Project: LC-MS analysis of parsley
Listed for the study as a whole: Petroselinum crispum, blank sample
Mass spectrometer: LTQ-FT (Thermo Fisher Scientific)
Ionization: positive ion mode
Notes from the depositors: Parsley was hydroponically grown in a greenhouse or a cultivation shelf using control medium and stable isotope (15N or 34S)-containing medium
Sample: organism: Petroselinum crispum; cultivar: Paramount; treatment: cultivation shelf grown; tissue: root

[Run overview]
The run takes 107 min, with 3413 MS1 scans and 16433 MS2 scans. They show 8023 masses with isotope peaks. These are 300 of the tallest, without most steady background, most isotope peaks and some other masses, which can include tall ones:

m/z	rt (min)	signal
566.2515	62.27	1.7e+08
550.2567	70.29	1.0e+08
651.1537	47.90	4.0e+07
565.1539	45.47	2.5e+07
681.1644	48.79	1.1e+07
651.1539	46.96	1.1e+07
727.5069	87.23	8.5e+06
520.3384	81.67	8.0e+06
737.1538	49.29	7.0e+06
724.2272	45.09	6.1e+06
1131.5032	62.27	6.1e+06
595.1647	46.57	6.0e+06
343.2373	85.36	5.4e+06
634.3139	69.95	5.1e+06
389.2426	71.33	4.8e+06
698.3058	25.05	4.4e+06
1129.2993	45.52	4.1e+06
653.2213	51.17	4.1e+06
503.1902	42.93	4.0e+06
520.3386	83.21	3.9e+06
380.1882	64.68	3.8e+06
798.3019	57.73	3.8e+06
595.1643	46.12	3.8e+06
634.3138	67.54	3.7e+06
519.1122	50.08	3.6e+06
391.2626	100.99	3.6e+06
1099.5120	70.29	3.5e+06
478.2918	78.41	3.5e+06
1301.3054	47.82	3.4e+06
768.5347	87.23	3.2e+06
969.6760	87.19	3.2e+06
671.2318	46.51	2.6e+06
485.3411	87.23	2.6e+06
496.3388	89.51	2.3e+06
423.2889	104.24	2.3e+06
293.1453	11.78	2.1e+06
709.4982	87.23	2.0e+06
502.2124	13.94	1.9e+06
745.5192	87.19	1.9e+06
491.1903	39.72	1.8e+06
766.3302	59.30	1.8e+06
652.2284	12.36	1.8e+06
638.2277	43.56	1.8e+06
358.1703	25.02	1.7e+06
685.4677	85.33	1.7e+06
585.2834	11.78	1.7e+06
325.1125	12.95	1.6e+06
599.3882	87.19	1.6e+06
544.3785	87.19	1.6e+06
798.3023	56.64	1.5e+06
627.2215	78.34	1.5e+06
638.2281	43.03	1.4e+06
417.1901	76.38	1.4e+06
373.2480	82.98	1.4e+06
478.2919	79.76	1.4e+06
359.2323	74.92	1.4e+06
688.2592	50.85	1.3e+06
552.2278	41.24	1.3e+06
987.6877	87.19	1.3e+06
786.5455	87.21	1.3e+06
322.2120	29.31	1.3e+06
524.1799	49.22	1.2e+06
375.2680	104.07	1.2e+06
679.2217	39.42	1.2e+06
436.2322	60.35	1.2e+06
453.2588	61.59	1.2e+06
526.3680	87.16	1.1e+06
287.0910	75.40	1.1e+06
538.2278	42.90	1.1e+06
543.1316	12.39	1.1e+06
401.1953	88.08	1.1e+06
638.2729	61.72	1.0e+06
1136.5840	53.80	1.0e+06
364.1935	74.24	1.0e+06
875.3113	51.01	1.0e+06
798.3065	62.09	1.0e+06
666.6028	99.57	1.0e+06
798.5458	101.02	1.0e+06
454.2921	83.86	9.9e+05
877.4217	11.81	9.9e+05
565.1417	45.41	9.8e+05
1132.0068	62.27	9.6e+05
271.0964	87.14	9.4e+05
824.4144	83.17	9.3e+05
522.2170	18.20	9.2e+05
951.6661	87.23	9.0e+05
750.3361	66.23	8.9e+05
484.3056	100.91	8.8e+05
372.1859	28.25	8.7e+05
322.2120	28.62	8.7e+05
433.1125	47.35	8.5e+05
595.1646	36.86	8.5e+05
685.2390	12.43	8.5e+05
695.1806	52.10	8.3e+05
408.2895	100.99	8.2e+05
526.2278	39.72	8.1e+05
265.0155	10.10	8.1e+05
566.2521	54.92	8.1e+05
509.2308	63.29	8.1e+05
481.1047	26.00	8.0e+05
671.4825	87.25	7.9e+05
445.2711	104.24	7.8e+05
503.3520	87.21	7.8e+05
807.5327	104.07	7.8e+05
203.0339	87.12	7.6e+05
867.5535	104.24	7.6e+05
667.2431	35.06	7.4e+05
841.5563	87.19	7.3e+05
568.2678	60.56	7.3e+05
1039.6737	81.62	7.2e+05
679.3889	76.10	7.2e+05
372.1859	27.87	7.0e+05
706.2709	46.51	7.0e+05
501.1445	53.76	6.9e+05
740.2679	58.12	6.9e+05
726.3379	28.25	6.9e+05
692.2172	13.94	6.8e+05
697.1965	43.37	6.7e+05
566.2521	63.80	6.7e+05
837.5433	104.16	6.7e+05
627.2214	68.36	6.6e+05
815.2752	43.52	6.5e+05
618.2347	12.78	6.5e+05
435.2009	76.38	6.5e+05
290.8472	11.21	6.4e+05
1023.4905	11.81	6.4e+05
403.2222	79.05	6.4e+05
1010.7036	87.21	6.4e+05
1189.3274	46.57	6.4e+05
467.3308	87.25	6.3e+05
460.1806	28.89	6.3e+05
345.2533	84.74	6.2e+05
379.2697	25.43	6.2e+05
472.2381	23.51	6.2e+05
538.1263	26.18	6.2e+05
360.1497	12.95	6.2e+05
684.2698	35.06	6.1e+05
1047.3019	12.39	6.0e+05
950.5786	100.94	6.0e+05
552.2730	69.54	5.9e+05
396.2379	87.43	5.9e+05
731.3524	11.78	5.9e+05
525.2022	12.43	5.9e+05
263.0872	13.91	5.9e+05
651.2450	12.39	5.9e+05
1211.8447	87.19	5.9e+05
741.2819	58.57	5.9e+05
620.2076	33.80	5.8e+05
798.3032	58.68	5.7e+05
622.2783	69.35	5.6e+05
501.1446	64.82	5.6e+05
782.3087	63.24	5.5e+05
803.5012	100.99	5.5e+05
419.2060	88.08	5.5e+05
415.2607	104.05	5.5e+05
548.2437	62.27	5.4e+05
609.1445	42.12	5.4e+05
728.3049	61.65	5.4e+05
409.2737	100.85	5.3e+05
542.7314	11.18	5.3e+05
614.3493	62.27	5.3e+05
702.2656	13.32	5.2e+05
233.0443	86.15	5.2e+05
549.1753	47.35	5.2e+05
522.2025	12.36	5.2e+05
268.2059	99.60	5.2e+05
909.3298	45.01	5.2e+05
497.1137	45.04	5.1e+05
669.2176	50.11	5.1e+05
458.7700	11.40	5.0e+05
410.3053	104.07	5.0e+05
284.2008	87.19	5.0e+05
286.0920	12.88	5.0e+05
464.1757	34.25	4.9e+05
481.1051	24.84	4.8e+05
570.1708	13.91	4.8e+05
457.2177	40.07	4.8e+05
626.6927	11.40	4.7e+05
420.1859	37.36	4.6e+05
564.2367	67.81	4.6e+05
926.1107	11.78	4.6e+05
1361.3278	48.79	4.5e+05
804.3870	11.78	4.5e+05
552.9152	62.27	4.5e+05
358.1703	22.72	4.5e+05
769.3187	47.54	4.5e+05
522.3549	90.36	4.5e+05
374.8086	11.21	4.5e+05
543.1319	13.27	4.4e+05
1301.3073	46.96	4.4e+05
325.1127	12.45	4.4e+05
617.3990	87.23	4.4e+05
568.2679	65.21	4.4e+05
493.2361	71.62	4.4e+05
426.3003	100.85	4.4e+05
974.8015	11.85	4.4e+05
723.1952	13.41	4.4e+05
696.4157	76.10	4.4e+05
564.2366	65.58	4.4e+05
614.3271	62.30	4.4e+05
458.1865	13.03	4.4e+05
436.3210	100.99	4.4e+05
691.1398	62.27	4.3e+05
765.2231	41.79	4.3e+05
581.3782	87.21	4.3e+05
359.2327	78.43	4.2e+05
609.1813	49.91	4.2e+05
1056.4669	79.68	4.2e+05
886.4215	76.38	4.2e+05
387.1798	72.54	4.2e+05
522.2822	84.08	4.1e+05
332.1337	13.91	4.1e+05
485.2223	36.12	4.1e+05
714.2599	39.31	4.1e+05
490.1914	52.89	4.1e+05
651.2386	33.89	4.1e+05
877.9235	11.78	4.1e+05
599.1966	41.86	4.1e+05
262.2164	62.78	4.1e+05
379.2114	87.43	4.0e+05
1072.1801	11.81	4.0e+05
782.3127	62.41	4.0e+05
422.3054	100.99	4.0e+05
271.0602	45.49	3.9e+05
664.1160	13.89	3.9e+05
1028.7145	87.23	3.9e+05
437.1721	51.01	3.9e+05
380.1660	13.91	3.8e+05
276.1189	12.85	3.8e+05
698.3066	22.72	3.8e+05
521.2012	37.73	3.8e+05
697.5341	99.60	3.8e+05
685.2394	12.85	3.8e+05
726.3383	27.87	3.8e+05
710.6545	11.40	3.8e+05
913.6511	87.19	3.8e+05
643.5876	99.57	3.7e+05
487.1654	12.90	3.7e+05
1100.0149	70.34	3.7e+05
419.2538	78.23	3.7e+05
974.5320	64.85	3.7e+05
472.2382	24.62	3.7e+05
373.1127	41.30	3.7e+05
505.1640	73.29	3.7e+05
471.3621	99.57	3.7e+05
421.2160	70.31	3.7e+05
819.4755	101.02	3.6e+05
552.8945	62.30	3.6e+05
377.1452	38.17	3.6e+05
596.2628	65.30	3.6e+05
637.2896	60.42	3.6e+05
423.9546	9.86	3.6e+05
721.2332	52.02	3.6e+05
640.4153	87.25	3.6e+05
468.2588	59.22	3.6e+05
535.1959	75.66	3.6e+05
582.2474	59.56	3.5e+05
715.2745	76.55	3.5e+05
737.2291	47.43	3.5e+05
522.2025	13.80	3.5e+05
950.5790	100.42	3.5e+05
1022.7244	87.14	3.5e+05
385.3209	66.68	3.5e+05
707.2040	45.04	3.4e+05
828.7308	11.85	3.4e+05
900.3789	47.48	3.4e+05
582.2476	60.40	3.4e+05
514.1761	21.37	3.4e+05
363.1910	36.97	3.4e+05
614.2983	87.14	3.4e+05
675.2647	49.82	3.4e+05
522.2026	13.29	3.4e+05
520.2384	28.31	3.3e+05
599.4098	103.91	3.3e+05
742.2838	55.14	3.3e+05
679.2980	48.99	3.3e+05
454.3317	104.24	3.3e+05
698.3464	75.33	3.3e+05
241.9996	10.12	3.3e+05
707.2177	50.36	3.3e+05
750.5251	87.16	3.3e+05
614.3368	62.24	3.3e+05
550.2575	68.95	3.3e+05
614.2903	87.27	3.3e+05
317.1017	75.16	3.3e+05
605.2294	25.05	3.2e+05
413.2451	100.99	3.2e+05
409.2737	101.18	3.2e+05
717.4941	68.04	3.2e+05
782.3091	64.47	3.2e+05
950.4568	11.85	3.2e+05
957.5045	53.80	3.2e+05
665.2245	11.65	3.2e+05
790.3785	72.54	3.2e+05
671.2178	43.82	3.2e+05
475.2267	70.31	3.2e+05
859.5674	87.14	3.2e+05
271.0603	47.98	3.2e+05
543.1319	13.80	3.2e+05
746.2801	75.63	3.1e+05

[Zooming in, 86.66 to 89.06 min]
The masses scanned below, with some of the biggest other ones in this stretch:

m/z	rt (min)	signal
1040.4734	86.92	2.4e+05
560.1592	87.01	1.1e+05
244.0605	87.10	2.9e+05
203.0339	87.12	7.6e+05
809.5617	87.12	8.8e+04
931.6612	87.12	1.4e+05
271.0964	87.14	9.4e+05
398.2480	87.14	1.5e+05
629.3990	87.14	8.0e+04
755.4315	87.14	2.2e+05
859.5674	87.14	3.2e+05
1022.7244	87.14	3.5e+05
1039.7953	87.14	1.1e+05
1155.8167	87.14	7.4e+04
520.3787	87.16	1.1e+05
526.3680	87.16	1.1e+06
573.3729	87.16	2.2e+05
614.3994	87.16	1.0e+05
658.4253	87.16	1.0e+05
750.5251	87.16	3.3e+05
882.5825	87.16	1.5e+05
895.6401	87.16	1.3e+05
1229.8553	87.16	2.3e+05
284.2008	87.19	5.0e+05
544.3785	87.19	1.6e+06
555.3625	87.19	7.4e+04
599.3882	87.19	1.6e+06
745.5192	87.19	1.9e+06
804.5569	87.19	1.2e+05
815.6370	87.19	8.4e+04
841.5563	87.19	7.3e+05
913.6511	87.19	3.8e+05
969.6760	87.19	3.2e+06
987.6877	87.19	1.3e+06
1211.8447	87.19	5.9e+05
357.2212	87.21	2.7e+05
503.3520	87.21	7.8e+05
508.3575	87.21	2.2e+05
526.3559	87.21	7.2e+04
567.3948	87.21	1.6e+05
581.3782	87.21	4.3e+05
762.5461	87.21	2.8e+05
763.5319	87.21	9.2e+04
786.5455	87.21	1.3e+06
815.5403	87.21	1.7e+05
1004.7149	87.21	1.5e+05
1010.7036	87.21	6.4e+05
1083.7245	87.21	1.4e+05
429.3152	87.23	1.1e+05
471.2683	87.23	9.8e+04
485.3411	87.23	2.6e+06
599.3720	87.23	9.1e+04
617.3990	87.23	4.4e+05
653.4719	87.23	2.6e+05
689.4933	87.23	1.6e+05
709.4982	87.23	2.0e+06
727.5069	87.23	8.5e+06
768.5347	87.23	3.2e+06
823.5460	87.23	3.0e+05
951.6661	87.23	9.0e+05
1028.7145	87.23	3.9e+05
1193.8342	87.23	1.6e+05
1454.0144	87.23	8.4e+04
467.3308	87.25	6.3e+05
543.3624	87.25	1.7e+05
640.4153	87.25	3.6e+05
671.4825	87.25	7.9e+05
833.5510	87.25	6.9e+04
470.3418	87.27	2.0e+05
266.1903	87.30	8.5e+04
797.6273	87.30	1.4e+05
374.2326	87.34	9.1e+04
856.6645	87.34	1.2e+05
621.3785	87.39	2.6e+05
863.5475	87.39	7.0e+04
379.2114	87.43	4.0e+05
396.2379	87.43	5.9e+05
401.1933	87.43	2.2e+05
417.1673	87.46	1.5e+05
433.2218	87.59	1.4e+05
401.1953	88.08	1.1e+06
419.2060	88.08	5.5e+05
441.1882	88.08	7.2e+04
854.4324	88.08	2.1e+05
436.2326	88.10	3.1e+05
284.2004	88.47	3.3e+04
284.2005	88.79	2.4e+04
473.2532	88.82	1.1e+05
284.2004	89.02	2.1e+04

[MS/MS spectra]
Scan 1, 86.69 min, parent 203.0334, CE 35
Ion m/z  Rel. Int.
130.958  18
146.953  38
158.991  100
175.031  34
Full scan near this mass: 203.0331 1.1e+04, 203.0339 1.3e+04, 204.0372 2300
The ion is C11H7O4+. This scan alone may not settle the call. Some main peaks are unassigned, so the spectrum may be mixed.

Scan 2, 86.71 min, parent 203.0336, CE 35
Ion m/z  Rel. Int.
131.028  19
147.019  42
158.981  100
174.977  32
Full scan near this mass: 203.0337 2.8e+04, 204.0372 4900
Likely inorganic or metal-containing ion. This scan alone may not settle the call. (p = 0.78)

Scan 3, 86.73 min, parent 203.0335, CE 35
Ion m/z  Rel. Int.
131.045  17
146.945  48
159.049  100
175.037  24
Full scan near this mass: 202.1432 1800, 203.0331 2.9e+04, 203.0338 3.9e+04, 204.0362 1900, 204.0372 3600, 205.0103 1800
The ion is C11H7O4+. Some main peaks are unassigned, so the spectrum may be mixed.

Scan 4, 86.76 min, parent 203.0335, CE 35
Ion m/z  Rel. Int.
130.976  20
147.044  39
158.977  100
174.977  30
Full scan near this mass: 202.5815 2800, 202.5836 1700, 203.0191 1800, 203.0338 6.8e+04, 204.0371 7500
The ion is C11H7O4+. This scan alone may not settle the call. Some main peaks are unassigned, so the spectrum may be mixed.

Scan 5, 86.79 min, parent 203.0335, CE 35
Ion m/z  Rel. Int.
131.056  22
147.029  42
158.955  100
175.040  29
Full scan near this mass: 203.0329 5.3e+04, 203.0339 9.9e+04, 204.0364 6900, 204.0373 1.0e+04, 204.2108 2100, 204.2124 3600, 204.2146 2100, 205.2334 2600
The ion is C11H7O4+. This scan alone may not settle the call. Some main peaks are unassigned, so the spectrum may be mixed.

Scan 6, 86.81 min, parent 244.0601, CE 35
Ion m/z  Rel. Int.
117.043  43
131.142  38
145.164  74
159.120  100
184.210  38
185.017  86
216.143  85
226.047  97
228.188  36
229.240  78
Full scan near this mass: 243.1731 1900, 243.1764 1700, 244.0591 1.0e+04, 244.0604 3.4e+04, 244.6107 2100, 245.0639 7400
The ion is C13H10NO4+. This ion alone may not settle the call. Some main peaks are unassigned, so the spectrum may be mixed.

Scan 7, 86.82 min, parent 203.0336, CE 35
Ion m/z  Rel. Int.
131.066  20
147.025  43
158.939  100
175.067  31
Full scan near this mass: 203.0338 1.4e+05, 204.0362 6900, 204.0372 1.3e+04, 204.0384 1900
The ion is C11H7O4+. This scan alone may not settle the call. Some main peaks are unassigned, so the spectrum may be mixed.

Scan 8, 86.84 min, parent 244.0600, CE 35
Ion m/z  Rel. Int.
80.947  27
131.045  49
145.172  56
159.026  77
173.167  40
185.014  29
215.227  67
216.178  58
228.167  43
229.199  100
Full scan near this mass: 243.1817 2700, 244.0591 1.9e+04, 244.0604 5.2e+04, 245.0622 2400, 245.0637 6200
Best ion formula, uncertain: C13H10NO4+. This ion alone may not settle the call. Some main peaks are unassigned, so the spectrum may be mixed.

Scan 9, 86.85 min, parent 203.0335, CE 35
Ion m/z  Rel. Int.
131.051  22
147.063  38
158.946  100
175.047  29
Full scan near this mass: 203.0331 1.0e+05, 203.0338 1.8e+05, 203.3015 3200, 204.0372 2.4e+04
Likely inorganic or metal-containing ion. This scan alone may not settle the call. (p = 0.78)

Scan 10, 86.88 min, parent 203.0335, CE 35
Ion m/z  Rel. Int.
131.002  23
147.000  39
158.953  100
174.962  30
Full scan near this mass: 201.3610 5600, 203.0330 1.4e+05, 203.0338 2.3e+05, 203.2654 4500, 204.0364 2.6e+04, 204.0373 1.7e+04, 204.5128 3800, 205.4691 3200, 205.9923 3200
Likely inorganic or metal-containing ion. (p = 0.80)

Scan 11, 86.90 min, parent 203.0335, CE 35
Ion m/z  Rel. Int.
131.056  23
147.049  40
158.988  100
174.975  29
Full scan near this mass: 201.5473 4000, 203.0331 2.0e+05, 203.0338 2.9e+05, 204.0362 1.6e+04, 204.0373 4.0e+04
The ion is C11H7O4+. This scan alone may not settle the call. Some main peaks are unassigned, so the spectrum may be mixed.

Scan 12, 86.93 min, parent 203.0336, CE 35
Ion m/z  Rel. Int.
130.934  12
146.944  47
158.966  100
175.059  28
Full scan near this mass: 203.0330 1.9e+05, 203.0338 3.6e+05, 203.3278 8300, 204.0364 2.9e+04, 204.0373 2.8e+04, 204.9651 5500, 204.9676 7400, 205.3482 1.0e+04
Likely inorganic or metal-containing ion. (p = 0.80)

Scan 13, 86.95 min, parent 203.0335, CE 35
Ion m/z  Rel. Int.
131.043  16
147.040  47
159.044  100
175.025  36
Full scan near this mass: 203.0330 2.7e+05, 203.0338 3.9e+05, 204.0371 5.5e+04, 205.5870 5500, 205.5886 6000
[M+H]+ of C11H6O4; best candidate, uncertain: Bergaptol, O=c1ccc2c(O)c3ccoc3cc2o1. (p = 0.56).
Chance of each structure for C11H6O4 [M+H]+: Bergaptol, O=c1ccc2c(O)c3ccoc3cc2o1 (0.56) | Heratomol, O=c1ccc2cc(O)c3occc3c2o1 (0.07) | Isobergaptol, O=c1ccc2c(O)cc3occc3c2o1 (0.06) | other (0.31)
Fragment ions: m/z 159.044 C10H7O2+ loss of CO2

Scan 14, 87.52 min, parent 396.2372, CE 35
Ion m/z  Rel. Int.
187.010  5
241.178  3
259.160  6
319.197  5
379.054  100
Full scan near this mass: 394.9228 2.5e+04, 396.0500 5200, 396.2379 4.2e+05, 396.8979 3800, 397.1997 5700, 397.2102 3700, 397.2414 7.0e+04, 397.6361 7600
Best ion formula, uncertain: C21H34NO6+. This ion alone may not settle the call. Some main peaks are unassigned, so the spectrum may be mixed.

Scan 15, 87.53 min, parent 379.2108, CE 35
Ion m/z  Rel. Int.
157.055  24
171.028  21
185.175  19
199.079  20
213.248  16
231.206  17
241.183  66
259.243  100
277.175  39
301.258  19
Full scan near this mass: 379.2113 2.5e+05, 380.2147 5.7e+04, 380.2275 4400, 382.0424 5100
Best ion formula, uncertain: C21H31O6+. Some main peaks are unassigned, so the spectrum may be mixed.

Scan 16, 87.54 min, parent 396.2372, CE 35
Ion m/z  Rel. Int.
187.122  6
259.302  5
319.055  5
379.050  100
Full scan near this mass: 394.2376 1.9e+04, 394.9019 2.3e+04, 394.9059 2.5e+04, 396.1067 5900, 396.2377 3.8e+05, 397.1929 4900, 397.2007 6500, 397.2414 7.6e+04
Best ion formula, uncertain: C21H34NO6+. This ion alone may not settle the call. Some main peaks are unassigned, so the spectrum may be mixed.

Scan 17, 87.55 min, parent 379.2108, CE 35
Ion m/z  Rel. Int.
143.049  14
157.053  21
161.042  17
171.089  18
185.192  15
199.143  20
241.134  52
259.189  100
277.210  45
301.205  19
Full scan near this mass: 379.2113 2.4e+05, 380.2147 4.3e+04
Best ion formula, uncertain: C21H31O6+. This scan alone may not settle the call. Some main peaks are unassigned, so the spectrum may be mixed.

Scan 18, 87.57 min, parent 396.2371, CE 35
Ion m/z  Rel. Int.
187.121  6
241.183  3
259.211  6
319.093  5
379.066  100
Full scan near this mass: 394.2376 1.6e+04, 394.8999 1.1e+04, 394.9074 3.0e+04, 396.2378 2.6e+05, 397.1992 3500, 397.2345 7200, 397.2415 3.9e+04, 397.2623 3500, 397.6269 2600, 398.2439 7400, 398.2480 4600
Best ion formula, uncertain: C21H34NO6+. This ion alone may not settle the call. Some main peaks are unassigned, so the spectrum may be mixed.

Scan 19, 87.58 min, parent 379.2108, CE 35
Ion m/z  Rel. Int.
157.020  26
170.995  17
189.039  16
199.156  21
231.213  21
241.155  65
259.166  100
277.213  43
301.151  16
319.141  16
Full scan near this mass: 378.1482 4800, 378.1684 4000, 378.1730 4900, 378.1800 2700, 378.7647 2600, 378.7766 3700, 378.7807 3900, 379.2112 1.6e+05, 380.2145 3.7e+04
Best ion formula, uncertain: C21H31O6+. Some main peaks are unassigned, so the spectrum may be mixed.

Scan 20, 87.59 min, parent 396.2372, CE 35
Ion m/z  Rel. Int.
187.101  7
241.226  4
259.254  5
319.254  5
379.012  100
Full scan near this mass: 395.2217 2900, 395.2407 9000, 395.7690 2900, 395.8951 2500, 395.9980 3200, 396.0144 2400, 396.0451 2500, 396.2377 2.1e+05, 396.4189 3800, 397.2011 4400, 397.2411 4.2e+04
Best ion formula, uncertain: C21H34NO6+. This ion alone may not settle the call. Some main peaks are unassigned, so the spectrum may be mixed.

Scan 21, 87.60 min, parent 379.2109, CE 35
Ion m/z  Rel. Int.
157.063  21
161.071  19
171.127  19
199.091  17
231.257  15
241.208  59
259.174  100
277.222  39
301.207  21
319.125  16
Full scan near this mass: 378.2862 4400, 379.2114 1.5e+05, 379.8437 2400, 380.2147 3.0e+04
Best ion formula, uncertain: C21H31O6+. This scan alone may not settle the call. Some main peaks are unassigned, so the spectrum may be mixed.

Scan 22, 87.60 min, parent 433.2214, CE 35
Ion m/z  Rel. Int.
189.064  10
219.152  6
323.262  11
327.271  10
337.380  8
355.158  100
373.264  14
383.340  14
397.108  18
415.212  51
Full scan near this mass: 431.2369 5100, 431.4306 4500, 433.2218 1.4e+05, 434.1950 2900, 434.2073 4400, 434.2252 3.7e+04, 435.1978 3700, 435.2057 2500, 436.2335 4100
Ranked ion formulas (unconfirmed): C25H29N4O3+, score 0.08. Precursor loses H2O to 415.212.

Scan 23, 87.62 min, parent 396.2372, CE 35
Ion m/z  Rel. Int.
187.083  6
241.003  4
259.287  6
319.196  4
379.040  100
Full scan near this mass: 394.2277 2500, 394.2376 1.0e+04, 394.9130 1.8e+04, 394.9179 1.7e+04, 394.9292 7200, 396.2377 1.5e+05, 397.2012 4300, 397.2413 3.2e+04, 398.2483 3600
Best ion formula, uncertain: C21H34NO6+. This ion alone may not settle the call. Some main peaks are unassigned, so the spectrum may be mixed.

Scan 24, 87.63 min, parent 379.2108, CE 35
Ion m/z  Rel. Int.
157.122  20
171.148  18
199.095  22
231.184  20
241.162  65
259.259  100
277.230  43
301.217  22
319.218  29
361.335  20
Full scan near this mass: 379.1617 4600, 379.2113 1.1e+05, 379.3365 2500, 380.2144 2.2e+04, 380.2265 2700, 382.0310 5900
Best ion formula, uncertain: C21H31O6+. This scan alone may not settle the call. Some main peaks are unassigned, so the spectrum may be mixed.

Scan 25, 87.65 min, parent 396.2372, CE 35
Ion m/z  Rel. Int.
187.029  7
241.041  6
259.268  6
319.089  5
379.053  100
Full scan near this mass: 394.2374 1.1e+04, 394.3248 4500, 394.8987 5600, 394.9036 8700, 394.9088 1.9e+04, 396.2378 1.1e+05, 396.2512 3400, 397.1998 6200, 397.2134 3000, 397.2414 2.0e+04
Best ion formula, uncertain: C21H34NO6+. This ion alone may not settle the call. Some main peaks are unassigned, so the spectrum may be mixed.

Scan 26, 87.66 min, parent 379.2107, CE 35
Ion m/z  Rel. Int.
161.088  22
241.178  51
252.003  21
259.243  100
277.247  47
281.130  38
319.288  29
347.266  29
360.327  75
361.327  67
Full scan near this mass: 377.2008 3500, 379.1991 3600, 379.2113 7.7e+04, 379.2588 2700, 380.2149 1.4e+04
Best ion formula, uncertain: C21H31O6+. This scan alone may not settle the call. Some main peaks are unassigned, so the spectrum may be mixed.

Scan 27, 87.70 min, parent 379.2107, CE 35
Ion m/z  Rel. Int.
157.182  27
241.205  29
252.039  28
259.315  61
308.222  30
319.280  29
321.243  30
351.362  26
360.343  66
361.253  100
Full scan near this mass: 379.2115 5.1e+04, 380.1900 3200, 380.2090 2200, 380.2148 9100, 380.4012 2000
Best ion formula, uncertain: C21H31O6+. This scan alone may not settle the call. Some main peaks are unassigned, so the spectrum may be mixed.

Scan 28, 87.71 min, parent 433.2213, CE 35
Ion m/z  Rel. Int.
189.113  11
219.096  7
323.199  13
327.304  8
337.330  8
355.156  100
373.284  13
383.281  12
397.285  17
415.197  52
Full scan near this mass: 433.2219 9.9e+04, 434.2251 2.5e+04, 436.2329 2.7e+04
Best ion formula, uncertain: C24H33O7+.

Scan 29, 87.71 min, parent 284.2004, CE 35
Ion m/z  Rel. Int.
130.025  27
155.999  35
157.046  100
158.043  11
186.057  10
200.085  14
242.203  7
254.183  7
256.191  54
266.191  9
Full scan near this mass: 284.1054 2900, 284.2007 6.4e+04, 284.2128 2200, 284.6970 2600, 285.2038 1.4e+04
Best ion formula, uncertain: C19H26NO+. This spectrum alone may not be enough to confirm it. Some main peaks are unassigned, so the spectrum may be mixed.

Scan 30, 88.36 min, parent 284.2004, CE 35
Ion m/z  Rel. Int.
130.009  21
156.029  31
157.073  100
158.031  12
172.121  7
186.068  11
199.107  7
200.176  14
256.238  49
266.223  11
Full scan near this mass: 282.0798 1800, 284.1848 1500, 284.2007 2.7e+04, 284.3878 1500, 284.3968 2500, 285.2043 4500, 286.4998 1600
Best ion formula, uncertain: C19H26NO+. This scan alone may not settle the call. Some main peaks are unassigned, so the spectrum may be mixed.

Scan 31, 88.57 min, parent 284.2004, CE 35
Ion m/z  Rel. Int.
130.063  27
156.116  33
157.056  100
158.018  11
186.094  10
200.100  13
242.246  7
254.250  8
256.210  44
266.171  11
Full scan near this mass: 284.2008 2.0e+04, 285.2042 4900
Best ion formula, uncertain: C19H26NO+. This scan alone may not settle the call. Some main peaks are unassigned, so the spectrum may be mixed.

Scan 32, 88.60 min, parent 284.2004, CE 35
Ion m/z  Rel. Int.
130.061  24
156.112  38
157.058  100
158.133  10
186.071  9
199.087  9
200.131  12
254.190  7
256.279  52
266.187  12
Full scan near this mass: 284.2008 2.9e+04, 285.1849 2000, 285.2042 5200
Best ion formula, uncertain: C19H26NO+. This scan alone may not settle the call. Some main peaks are unassigned, so the spectrum may be mixed.

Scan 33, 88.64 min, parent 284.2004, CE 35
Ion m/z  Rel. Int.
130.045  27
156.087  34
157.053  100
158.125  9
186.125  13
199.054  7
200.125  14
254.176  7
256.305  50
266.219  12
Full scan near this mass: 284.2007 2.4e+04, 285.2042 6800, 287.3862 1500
Best ion formula, uncertain: C19H26NO+. This scan alone may not settle the call. Some main peaks are unassigned, so the spectrum may be mixed.

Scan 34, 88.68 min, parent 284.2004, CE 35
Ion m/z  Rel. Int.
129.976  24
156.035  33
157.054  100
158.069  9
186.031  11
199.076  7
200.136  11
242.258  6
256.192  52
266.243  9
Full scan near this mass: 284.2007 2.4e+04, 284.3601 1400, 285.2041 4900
Best ion formula, uncertain: C19H26NO+. This scan alone may not settle the call. Some main peaks are unassigned, so the spectrum may be mixed.

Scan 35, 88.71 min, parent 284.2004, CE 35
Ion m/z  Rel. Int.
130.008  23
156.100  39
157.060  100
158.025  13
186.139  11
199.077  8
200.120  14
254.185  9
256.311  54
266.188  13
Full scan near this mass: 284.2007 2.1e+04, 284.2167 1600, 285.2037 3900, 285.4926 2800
Best ion formula, uncertain: C19H26NO+. Some main peaks are unassigned, so the spectrum may be mixed.

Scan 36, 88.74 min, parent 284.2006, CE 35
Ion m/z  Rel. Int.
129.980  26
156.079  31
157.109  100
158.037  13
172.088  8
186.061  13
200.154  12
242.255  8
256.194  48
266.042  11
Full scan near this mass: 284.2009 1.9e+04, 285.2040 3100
Best ion formula, uncertain: C19H26NO+. This scan alone may not settle the call. Some main peaks are unassigned, so the spectrum may be mixed.

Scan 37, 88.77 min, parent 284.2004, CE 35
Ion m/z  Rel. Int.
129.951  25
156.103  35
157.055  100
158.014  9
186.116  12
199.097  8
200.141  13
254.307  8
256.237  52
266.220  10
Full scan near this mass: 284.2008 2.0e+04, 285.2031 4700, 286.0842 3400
Best ion formula, uncertain: C19H26NO+. This scan alone may not settle the call. Some main peaks are unassigned, so the spectrum may be mixed.

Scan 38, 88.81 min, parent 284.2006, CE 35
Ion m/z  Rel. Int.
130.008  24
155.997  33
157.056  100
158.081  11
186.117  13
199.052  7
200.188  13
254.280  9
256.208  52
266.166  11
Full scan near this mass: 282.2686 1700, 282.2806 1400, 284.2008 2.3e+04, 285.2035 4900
Best ion formula, uncertain: C19H26NO+. This scan alone may not settle the call. Some main peaks are unassigned, so the spectrum may be mixed.

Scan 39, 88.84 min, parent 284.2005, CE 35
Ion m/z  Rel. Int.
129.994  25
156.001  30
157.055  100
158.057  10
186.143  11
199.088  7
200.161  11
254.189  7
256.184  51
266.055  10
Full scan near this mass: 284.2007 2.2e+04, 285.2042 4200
Best ion formula, uncertain: C19H26NO+. This scan alone may not settle the call. Some main peaks are unassigned, so the spectrum may be mixed.

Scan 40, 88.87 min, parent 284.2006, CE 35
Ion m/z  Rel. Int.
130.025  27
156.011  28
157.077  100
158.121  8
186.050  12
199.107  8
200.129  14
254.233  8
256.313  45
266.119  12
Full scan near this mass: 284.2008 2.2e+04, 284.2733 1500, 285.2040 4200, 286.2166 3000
Best ion formula, uncertain: C19H26NO+. This scan alone may not settle the call. Some main peaks are unassigned, so the spectrum may be mixed.

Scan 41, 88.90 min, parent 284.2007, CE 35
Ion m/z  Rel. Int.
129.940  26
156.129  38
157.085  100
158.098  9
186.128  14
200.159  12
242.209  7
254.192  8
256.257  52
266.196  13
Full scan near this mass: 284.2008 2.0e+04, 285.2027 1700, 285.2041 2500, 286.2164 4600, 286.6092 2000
Best ion formula, uncertain: C19H26NO+. This scan alone may not settle the call. Some main peaks are unassigned, so the spectrum may be mixed.

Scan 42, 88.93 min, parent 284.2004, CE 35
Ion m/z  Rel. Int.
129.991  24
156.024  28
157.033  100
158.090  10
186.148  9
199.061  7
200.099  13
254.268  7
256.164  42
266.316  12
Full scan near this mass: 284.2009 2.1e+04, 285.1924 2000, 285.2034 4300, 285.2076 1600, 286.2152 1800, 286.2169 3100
Best ion formula, uncertain: C19H26NO+. This scan alone may not settle the call. Some main peaks are unassigned, so the spectrum may be mixed.

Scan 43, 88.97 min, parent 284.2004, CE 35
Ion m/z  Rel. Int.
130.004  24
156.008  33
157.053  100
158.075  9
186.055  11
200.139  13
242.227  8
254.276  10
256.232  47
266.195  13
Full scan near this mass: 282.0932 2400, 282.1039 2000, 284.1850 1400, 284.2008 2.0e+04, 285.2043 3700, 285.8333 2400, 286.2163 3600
Best ion formula, uncertain: C19H26NO+. This scan alone may not settle the call. Some main peaks are unassigned, so the spectrum may be mixed.

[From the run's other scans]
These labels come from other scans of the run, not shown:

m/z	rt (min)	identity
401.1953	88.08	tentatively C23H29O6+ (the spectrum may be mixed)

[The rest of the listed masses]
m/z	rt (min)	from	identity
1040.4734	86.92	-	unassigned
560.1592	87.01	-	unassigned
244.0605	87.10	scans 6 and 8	probably C13H10NO4+ (the spectrum may be mixed)
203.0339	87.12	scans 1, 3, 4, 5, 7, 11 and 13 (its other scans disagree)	tentatively Bergaptol, C11H6O4 [M+H]+
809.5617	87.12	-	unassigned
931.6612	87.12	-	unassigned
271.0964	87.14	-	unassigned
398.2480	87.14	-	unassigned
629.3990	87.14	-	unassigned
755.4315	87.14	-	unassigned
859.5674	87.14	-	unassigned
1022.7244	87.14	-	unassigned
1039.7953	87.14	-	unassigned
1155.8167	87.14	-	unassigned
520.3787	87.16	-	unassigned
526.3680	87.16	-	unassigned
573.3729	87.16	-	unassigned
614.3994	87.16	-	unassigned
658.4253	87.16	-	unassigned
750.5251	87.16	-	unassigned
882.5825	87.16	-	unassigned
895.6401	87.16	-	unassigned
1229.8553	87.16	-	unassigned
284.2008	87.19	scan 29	tentatively C19H26NO+ (the spectrum may be mixed)
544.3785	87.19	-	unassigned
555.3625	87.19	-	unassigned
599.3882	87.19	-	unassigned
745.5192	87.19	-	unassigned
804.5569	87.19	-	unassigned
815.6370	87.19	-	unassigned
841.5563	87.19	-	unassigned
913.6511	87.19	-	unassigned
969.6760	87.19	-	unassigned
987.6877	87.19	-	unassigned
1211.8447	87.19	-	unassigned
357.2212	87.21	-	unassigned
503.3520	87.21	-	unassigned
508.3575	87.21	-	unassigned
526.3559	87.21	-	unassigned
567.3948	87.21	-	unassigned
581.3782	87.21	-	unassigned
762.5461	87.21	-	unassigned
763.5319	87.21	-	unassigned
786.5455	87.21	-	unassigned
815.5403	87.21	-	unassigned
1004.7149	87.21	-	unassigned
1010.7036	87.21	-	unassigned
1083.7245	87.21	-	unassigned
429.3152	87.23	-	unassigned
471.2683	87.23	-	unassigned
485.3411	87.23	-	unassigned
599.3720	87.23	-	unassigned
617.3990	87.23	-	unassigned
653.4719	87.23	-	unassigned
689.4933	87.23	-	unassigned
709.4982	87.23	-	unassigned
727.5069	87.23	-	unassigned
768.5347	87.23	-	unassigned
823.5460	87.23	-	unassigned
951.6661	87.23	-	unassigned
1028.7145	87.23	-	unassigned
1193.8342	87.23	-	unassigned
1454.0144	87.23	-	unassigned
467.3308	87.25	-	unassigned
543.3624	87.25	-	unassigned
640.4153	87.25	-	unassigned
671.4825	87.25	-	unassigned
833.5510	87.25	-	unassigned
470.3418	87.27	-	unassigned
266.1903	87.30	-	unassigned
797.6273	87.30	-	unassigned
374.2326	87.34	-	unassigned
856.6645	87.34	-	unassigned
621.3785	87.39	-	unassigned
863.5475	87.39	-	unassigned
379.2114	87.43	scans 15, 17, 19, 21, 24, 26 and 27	tentatively C21H31O6+ (the spectrum may be mixed)
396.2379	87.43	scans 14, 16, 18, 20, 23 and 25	tentatively C21H34NO6+ (the spectrum may be mixed), which with 401.1933 and 417.1673 fits [M+NH4]+ of C21H30O6
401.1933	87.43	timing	probably [M+Na]+ of the molecule that gives 396.2379 (tentatively C21H30O6)
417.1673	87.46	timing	probably [M+K]+ of the molecule that gives 396.2379 (tentatively C21H30O6)
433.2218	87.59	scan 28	tentatively C24H33O7+
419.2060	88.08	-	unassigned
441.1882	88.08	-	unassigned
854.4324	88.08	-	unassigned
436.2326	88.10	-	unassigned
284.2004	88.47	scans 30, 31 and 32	tentatively C19H26NO+ (the spectrum may be mixed)
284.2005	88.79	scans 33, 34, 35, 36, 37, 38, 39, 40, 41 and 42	tentatively C19H26NO+ (the spectrum may be mixed)
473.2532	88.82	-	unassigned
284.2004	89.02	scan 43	tentatively C19H26NO+ (the spectrum may be mixed)

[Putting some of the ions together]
- At 87.43 min, 3 masses probably come from one molecule, C21H30O6: 396.2379 [M+NH4]+, 401.1933 [M+Na]+ and 417.1673 [M+K]+.